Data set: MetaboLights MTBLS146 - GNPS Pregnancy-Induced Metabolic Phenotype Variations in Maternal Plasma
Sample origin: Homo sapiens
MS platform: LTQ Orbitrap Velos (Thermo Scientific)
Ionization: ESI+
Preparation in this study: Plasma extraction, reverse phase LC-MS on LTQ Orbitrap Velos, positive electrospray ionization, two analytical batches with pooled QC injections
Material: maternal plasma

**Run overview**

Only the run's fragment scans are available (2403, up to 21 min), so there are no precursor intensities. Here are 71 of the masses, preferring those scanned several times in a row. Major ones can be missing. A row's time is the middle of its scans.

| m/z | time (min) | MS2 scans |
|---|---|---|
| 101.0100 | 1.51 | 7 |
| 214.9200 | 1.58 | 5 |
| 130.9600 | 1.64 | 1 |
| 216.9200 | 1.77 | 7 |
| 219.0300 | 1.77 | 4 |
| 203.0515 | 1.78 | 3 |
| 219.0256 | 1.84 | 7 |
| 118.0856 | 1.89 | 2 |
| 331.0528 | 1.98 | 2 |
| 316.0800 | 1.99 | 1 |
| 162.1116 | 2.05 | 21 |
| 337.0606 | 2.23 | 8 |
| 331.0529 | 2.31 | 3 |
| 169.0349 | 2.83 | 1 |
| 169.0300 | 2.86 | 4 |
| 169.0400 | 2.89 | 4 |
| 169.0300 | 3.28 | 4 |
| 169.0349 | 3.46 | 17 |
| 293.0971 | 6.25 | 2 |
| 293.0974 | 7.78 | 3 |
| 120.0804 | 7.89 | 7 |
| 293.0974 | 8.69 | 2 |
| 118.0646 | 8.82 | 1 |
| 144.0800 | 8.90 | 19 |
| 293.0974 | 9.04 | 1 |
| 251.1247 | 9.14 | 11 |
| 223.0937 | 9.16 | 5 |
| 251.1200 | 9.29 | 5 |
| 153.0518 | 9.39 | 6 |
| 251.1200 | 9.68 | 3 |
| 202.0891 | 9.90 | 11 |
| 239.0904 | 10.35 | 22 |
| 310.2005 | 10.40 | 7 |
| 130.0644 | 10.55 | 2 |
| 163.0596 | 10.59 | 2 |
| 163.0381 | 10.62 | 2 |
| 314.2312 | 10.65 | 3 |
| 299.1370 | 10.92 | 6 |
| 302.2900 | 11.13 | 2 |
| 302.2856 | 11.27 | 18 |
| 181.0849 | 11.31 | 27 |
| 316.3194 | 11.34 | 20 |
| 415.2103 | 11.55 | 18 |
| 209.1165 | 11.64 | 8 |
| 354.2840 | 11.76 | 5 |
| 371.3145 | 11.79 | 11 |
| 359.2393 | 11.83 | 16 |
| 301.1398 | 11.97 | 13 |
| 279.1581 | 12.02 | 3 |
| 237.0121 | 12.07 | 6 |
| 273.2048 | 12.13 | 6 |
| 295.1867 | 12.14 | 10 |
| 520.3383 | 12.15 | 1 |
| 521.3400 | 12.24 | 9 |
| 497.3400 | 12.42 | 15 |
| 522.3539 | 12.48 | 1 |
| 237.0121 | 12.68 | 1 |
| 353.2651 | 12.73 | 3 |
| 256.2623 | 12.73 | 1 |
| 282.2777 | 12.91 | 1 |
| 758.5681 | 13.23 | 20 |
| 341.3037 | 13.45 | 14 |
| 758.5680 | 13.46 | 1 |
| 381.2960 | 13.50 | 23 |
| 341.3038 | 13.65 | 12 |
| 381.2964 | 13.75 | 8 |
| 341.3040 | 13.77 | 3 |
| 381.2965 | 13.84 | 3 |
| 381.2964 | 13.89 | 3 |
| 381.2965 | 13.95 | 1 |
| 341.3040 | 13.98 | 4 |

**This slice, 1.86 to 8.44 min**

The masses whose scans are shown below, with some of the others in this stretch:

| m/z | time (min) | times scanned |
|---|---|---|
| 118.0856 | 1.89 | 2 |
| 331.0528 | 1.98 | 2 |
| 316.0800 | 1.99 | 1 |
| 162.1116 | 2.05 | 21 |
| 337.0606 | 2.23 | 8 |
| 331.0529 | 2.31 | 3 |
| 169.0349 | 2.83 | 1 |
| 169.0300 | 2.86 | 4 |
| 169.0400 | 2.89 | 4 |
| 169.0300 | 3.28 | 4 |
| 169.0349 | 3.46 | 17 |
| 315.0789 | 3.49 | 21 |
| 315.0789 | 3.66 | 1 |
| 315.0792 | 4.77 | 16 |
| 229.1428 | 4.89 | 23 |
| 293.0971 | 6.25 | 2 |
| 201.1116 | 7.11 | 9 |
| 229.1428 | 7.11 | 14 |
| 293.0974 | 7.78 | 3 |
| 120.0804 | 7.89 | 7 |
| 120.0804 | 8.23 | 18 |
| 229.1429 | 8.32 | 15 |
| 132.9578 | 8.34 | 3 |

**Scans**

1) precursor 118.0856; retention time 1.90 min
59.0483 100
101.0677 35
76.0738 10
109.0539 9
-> Composition C5H12NO2+; not identified further. (p = 0.95).
Peaks: 59.0483 C3H7O+

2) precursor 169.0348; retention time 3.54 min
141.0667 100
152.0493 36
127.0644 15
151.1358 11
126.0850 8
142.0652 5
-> Tentative composition C5H5N4O3+. A better scan would help confirm this. Some main peaks are unassigned, so the spectrum may be mixed.

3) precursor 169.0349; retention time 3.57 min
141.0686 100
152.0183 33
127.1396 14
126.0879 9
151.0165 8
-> Composition C5H5N4O3+; not identified further. A better scan would help confirm this. Some main peaks are unassigned, so the spectrum may be mixed.

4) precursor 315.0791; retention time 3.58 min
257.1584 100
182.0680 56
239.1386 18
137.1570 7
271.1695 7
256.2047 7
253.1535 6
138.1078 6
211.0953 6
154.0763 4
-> Composition C10H16N2NaO8+; not identified further. A better scan would help confirm this. Some main peaks are unassigned, so the spectrum may be mixed.

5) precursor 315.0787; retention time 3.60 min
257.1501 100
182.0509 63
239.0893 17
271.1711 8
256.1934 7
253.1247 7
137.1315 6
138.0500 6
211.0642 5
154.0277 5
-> Tentative composition C10H16N2NaO8+. A better scan would help confirm this. Some main peaks are unassigned, so the spectrum may be mixed.

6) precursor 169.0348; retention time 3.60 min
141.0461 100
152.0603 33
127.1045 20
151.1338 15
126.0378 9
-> Tentative composition C5H5N4O3+. A better scan would help confirm this. Some main peaks are unassigned, so the spectrum may be mixed.

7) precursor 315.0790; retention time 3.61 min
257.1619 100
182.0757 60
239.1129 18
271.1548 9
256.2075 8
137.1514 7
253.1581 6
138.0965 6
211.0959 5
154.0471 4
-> Composition C10H16N2NaO8+; not identified further. A better scan would help confirm this. Some main peaks are unassigned, so the spectrum may be mixed.

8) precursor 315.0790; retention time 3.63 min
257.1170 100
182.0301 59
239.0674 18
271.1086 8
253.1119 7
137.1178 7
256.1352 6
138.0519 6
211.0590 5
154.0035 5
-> Tentative composition C10H16N2NaO8+. A better scan would help confirm this. Some main peaks are unassigned, so the spectrum may be mixed.

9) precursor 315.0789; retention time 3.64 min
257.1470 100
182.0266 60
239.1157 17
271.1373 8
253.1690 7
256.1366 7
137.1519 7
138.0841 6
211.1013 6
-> Tentative composition C10H16N2NaO8+. A better scan would help confirm this. Some main peaks are unassigned, so the spectrum may be mixed.

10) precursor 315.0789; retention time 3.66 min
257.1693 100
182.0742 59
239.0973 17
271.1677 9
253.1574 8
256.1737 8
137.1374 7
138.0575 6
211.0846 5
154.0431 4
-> Tentative composition C10H16N2NaO8+. A better scan would help confirm this. Some main peaks are unassigned, so the spectrum may be mixed.

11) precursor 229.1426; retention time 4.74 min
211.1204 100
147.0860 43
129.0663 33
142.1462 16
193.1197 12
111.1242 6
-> Tentative composition C12H21O4+. A better scan would help confirm this. Some main peaks are unassigned, so the spectrum may be mixed.

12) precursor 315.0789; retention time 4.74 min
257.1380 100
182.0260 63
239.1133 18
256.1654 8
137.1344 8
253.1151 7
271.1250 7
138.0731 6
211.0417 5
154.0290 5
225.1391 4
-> Tentative composition C10H16N2NaO8+. A better scan would help confirm this. Some main peaks are unassigned, so the spectrum may be mixed.

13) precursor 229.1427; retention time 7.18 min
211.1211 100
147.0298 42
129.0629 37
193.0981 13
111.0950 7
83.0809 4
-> Tentative composition C12H21O4+. A better scan would help confirm this. Some main peaks are unassigned, so the spectrum may be mixed.

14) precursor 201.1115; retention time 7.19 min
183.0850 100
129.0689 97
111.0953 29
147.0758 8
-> Tentative composition C10H17O4+. A better scan would help confirm this. Some main peaks are unassigned, so the spectrum may be mixed.

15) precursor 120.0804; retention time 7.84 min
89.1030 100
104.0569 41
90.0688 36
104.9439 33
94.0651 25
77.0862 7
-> Composition C8H10N+; not identified further. A better scan would help confirm this. Some main peaks are unassigned, so the spectrum may be mixed.

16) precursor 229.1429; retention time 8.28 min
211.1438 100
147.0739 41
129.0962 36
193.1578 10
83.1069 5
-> Tentative composition C12H21O4+. A better scan would help confirm this. Some main peaks are unassigned, so the spectrum may be mixed.

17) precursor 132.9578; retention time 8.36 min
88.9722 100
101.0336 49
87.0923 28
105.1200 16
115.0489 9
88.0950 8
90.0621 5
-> Reads as inorganic or metal-containing ion. A better scan would help confirm this. (p = 0.71)

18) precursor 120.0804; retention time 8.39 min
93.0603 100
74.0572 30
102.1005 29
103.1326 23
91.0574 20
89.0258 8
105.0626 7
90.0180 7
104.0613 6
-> Tentative composition C8H10N+. A better scan would help confirm this. Some main peaks are unassigned, so the spectrum may be mixed.

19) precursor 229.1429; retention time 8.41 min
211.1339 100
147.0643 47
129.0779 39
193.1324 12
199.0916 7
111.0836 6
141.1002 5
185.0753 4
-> Composition C12H21O4+; not identified further. (p = 0.94).
Peaks: 147.0643 C6H11O4+ | 211.1339 C12H19O3+

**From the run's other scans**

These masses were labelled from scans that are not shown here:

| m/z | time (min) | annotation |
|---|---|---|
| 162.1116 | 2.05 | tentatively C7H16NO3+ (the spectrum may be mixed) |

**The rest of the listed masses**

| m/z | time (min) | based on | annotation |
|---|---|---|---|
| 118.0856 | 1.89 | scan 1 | C5H12NO2+ |
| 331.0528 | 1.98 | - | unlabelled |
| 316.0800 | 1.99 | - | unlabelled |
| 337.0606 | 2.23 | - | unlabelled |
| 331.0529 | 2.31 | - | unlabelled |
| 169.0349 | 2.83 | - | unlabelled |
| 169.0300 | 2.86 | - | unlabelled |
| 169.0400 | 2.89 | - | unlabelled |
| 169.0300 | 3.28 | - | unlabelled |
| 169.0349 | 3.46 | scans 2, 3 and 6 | tentatively C5H5N4O3+ (the spectrum may be mixed) |
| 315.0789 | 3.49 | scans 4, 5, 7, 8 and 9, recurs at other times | probably C10H16N2NaO8+ (the spectrum may be mixed) (perhaps background, or a peak's tail) |
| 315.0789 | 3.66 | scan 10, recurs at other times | tentatively C10H16N2NaO8+ (the spectrum may be mixed) (perhaps background, or a peak's tail) |
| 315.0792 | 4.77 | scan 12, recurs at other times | tentatively C10H16N2NaO8+ (the spectrum may be mixed) (perhaps background, or a peak's tail) |
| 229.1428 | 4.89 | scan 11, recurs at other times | tentatively C12H21O4+ (the spectrum may be mixed) (perhaps background, or a peak's tail) |
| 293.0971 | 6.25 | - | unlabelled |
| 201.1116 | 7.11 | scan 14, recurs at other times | tentatively C10H17O4+ (the spectrum may be mixed) (perhaps background, or a peak's tail) |
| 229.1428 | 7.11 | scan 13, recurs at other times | tentatively C12H21O4+ (the spectrum may be mixed) (perhaps background, or a peak's tail) |
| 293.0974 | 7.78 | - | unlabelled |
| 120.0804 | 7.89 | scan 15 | probably C8H10N+ (the spectrum may be mixed) |
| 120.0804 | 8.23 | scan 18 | tentatively C8H10N+ (the spectrum may be mixed) |
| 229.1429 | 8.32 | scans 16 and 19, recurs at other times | tentatively C12H21O4+ (the spectrum may be mixed) (perhaps background, or a peak's tail) |
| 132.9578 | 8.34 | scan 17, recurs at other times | probably an inorganic or metal-containing ion (perhaps background, or a peak's tail) |